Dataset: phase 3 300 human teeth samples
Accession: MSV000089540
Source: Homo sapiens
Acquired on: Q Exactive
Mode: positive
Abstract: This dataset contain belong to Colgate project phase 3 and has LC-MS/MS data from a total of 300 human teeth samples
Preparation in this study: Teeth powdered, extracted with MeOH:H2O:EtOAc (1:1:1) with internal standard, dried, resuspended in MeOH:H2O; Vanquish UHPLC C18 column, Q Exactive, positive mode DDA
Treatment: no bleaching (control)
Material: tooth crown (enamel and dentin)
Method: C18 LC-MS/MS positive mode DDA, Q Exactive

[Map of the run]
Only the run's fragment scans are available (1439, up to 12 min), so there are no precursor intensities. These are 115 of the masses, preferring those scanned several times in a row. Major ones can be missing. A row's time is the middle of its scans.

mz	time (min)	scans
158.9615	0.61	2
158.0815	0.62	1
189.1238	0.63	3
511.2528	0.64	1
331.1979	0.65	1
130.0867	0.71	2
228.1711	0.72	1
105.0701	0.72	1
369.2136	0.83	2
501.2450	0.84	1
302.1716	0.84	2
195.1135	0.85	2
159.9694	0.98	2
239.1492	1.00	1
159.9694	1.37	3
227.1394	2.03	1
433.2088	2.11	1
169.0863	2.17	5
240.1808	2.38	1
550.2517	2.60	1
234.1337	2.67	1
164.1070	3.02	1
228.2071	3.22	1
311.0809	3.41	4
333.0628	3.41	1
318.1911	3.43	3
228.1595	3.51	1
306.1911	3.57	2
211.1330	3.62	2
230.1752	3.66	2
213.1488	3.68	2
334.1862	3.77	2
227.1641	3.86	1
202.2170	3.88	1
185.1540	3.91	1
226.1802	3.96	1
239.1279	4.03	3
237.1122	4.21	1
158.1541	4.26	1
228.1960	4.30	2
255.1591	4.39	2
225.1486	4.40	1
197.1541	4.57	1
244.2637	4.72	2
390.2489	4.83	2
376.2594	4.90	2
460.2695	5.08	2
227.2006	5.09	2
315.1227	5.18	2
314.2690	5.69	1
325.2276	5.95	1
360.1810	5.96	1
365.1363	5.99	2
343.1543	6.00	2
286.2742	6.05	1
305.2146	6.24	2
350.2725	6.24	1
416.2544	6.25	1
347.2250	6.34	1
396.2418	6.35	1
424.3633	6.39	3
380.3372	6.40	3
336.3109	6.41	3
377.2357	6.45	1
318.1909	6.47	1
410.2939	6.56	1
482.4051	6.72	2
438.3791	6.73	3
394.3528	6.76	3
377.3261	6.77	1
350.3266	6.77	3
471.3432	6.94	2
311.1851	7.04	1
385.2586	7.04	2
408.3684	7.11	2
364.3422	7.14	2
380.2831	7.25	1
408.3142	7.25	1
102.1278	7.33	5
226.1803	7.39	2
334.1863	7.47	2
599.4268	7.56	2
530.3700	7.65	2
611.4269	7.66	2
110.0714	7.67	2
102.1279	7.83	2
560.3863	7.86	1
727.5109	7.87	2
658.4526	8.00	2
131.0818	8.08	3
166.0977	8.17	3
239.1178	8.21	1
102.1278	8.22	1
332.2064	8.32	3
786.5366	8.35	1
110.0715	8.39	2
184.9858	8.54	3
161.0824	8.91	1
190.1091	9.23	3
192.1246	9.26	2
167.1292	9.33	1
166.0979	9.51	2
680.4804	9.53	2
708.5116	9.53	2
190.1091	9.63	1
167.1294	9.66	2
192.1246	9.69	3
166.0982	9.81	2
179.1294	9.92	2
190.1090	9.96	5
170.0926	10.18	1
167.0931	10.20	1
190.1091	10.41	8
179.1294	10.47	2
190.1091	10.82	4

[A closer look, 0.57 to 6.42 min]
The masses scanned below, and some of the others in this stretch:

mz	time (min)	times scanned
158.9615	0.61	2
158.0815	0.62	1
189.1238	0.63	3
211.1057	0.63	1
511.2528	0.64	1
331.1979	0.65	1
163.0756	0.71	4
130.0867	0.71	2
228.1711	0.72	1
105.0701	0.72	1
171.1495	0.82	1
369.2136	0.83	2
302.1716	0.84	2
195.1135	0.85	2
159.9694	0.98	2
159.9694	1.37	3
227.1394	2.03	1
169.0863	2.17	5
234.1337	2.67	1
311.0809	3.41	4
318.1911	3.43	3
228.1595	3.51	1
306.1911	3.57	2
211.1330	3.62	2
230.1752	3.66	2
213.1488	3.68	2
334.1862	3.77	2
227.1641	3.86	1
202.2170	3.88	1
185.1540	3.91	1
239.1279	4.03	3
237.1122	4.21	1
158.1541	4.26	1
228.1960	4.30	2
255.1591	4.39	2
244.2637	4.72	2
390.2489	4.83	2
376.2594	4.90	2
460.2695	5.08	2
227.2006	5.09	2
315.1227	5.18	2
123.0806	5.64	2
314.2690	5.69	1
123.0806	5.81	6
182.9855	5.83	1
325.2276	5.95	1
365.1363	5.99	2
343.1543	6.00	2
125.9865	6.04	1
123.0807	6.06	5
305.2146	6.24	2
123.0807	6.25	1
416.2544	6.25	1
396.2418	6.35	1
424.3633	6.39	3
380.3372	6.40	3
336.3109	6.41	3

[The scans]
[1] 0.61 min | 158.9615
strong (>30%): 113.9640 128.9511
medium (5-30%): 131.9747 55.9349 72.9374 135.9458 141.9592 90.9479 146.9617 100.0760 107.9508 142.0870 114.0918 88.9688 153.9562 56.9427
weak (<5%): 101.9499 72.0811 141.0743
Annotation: Reads as salt cluster ion. Estimated probability 0.80.

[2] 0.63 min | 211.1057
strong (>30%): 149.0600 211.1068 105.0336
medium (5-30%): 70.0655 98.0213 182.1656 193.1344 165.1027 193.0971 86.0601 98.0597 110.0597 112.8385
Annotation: Ion formula C8H16N2NaO3+; adduct and structure open. Another ion of the same compound would help confirm this.

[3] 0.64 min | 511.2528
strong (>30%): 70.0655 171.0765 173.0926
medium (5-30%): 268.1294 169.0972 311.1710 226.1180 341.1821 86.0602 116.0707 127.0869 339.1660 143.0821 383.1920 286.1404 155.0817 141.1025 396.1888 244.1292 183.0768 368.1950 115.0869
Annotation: Low-mass fragments fit 173.0926 C7H13N2O3+, 171.0765 C7H11N2O3+, 155.0817 C7H11N2O2+, 143.0821 C6H11N2O2+, 141.1025 C7H13N2O+, 127.0869 C6H11N2O+, 116.0707 C5H10NO2+, 115.0869 C5H11N2O+, 86.0602 C4H8NO+, 70.0655 C4H8N+. Possible markers: 70.0655 (proline immonium).

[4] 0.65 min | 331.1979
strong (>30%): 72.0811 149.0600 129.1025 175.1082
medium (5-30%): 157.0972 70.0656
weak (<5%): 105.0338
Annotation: Best ion formula, uncertain: C14H27N4O5+. Estimated probability 0.55.
Peak assignments: 175.1082 C7H15N2O3+ | 157.0972 C7H13N2O2+ | 149.0600 C9H9O2+ | 129.1025 C6H13N2O+ | 105.0338 C7H5O+ | 72.0811 C4H10N+ | 70.0656 C4H8N+

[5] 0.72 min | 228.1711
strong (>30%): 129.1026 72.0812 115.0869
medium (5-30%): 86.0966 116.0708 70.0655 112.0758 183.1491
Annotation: Best ion formula, uncertain: C11H22N3O2+. Estimated probability 0.87.
Peak assignments: 183.1491 C10H19N2O+ | 129.1026 C6H13N2O+ | 116.0708 C5H10NO2+ | 115.0869 C5H11N2O+ | 112.0758 C6H10NO+ | 86.0966 C5H12N+ | 72.0812 C4H10N+ | 70.0655 C4H8N+

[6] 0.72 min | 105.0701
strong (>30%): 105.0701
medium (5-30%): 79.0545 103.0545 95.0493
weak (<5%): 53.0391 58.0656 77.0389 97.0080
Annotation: Ion formula C8H9+; adduct and structure open.

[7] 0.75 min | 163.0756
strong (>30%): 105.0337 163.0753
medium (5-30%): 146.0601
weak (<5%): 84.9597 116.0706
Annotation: Ion formula C10H11O2+; adduct and structure open. This scan alone may not settle the call. Estimated probability 0.98.
Ranked candidates for C10H10O2 [M+H]+: 0.24 Benzoylacetone, CC(=O)CC(=O)c1ccccc1 | 0.06 Allyl benzoate, C=CCOC(=O)c1ccccc1 | 0.70 none of these
Peak assignments: 163.0753 C10H11O2+ precursor | 105.0337 C7H5O+

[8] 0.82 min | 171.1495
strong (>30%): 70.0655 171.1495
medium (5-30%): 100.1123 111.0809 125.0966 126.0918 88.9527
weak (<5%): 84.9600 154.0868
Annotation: Ion C9H19N2O+, likely [M+H]+ of C9H18N2O; structure open. Estimated probability 0.80.
Peak assignments: 171.1495 C9H19N2O+ precursor | 126.0918 C7H12NO+ | 125.0966 C8H13O+ | 111.0809 C7H11O+ | 100.1123 C6H14N+ | 70.0655 C4H8N+

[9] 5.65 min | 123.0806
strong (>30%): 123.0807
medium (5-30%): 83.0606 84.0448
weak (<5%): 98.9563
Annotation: Ion C8H11O+, likely [M+H]+ of C8H10O; structure open.

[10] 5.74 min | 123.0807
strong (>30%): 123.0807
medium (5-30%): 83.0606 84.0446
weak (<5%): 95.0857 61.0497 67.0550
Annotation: Ion formula C8H11O+; adduct and structure open.

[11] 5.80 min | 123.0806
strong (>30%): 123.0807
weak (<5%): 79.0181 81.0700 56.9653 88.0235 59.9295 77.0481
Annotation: Ion C8H11O+, likely [M+H]+ of C8H10O; structure open.

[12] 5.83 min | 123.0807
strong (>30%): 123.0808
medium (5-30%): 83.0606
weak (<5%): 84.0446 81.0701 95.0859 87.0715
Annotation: Ion C8H11O+, likely [M+H]+ of C8H10O; structure open.

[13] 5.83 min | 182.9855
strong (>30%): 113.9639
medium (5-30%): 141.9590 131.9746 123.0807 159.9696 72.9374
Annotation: Reads as inorganic or metal-containing ion. Estimated probability 0.80.

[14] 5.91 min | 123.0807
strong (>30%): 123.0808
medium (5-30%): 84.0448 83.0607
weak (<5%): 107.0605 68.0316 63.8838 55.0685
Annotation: Ion formula C8H11O+; adduct and structure open. This scan alone may not settle the call.

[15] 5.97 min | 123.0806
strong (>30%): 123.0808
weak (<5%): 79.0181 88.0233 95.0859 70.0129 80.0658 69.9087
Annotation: Ion formula C8H11O+; adduct and structure open. May be an in-source fragment.

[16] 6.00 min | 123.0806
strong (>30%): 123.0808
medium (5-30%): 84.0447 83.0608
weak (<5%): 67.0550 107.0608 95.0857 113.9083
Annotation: Ion formula C8H11O+; adduct and structure open. This scan alone may not settle the call.

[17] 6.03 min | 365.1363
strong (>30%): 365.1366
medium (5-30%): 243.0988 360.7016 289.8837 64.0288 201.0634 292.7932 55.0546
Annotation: Best ion formula, uncertain: C20H22NaO5+.

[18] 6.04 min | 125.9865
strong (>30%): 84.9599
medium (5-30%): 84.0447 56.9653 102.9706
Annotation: Likely calcium adduct ion: CaC3H4NO2+. Estimated probability 0.65.

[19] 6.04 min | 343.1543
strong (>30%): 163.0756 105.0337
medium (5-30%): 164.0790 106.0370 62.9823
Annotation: Tentatively Di(propylene glycol) dibenzoate, CC(COCC(C)OC(=O)c1ccccc1)OC(=O)c1ccccc1 (C20H22O5, [M+H]+). Estimated probability 0.60. Class: Benzene and substituted derivatives.
Ranked candidates for C20H22O5 [M+H]+: 0.60 Di(propylene glycol) dibenzoate, CC(COCC(C)OC(=O)c1ccccc1)OC(=O)c1ccccc1 | 0.11 2-(2-benzoyloxypropoxy)propyl benzoate, CC(COC(=O)c1ccccc1)OCC(C)OC(=O)c1ccccc1 | 0.10 3-(3-benzoyloxypropoxy)propyl benzoate, O=C(OCCCOCCCOC(=O)c1ccccc1)c1ccccc1 | 0.09 2-(1-benzoyloxypropan-2-yloxy)propyl benzoate, CC(COC(=O)c1ccccc1)OC(C)COC(=O)c1ccccc1 | 0.10 none of these
Peak assignments: 163.0756 C10H11O2+ | 105.0337 C7H5O+

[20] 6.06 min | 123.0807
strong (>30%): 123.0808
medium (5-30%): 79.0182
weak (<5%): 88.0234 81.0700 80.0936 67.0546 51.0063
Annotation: Ion C8H11O+, likely [M+H]+ of C8H10O; structure open. Estimated probability 0.87.
Ranked candidates for C8H10O [M+H]+: 0.05 4-Methylbenzyl alcohol, Cc1ccc(CO)cc1 | 0.04 3-methylbenzyl alcohol, Cc1cccc(CO)c1 | 0.04 Benzyl methyl ether, COCc1ccccc1 | 0.03 C=C1CC2C=CC1C2O (in silico) | 0.84 none of these
Peak assignments: 123.0808 C8H11O+ precursor | 81.0700 C6H9+ | 79.0182 C5H3O+ | 67.0546 C5H7+

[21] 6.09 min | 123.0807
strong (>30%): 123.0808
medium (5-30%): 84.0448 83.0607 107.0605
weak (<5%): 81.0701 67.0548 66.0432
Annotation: Ion C8H11O+, likely [M+H]+ of C8H10O; structure open.

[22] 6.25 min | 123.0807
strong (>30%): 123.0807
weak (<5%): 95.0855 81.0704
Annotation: Ion C8H11O+, likely [M+H]+ of C8H10O; structure open. Estimated probability 0.87.
Ranked candidates for C8H10O [M+H]+: 0.14 2,6-Xylenol, Cc1cccc(C)c1O | 0.05 2,3-dimethylphenol, Cc1cccc(O)c1C | 0.04 2,4-dimethylphenol, Cc1ccc(O)c(C)c1 | 0.04 3,4-Xylenol, Cc1ccc(O)cc1C | 0.04 2-Methylbenzyl alcohol, Cc1ccccc1CO | 0.69 none of these
Peak assignments: 123.0807 C8H11O+ precursor | 95.0855 C7H11+ | 81.0704 C6H9+

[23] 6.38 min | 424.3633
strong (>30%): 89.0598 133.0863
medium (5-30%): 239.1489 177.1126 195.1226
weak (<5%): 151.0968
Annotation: Likely Laureth-5, CCCCCCCCCCCCOCCOCCOCCOCCOCCO or a close isomer (C22H46O6, [M+NH4]+). Estimated probability 0.78.
Ranked candidates for C22H46O6 [M+NH4]+: 0.49 Laureth-5, CCCCCCCCCCCCOCCOCCOCCOCCOCCO | 0.17 CCCCCCCCCCC(C)OCCOCCOCCOCCOCCO | 0.09 CCCCCCCCCC(CC)OCCOCCOCCOCCOCCO | 0.04 CCCCCCCC(CCCC)OCCOCCOCCOCCOCCO | 0.21 none of these
Peak assignments: 239.1489 C10H23O6+ | 195.1226 C8H19O5+ | 151.0968 C6H15O4+

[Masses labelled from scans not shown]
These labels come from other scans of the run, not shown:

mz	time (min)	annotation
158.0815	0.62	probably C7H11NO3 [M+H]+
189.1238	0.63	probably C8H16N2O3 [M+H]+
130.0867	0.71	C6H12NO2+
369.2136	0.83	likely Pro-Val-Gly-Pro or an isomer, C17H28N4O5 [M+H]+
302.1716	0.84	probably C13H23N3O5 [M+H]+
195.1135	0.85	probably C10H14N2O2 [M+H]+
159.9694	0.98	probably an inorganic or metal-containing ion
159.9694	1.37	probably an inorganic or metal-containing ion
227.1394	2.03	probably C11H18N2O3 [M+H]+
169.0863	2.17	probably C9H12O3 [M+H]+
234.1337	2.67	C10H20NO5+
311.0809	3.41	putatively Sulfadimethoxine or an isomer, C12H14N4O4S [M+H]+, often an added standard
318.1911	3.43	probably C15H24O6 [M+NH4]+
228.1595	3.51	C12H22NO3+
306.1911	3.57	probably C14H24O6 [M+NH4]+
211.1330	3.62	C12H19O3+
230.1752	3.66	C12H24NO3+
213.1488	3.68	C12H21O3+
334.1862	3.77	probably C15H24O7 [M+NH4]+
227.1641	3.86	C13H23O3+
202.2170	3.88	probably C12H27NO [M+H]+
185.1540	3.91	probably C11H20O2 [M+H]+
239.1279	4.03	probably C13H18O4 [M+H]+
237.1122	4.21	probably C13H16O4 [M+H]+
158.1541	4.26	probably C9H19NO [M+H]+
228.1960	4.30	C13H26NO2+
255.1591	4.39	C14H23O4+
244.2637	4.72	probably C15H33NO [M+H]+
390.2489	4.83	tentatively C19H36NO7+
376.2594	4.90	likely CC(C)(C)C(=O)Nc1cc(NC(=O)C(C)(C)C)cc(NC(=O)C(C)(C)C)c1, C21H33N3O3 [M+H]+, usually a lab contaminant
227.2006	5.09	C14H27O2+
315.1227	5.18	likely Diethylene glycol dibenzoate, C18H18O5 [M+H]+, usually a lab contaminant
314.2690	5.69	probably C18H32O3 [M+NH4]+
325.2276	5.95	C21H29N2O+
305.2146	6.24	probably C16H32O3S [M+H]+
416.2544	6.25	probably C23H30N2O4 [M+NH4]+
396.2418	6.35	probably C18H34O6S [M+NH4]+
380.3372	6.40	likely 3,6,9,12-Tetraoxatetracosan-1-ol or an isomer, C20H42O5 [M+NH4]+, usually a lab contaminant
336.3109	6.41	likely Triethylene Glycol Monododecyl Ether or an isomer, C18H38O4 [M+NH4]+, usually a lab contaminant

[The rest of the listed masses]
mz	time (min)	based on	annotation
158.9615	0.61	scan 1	probably a salt cluster ion
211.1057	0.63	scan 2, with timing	probably [M+Na]+ of the molecule that gives 189.1238 (C8H16N2O3)
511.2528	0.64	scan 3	no label
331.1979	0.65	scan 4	tentatively C14H27N4O5+
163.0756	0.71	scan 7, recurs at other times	probably C10H11O2+ (perhaps background, or a peak's tail)
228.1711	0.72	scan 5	tentatively C11H22N3O2+
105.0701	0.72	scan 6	probably C8H9+
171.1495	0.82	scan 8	probably C9H18N2O [M+H]+
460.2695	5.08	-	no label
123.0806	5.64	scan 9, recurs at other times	probably C8H10O [M+H]+ (perhaps background, or a peak's tail)
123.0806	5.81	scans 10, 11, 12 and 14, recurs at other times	probably C8H10O [M+H]+ (perhaps background, or a peak's tail)
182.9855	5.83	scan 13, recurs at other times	probably an inorganic or metal-containing ion (perhaps background, or a peak's tail)
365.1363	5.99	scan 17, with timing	probably [M+Na]+ of the molecule that gives 343.1543 (tentatively Di(propylene glycol) dibenzoate), usually a lab contaminant
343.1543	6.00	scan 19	tentatively Di(propylene glycol) dibenzoate, C20H22O5 [M+H]+, usually a lab contaminant
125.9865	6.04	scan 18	probably a calcium adduct ion
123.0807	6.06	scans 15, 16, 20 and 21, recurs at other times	probably C8H10O [M+H]+ (perhaps background, or a peak's tail)
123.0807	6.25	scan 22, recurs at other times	probably C8H10O [M+H]+ (perhaps background, or a peak's tail)
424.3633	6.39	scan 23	likely Laureth-5 or an isomer, C22H46O6 [M+NH4]+, usually a lab contaminant

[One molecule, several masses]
- At 0.63 min, 2 masses probably come from one molecule, C8H16N2O3: 189.1238 [M+H]+ and 211.1057 [M+Na]+.
- At 6.00 min, 2 masses probably come from one molecule, tentatively Di(propylene glycol) dibenzoate (C20H22O5), usually a lab contaminant: 343.1543 [M+H]+ and 365.1363 [M+Na]+.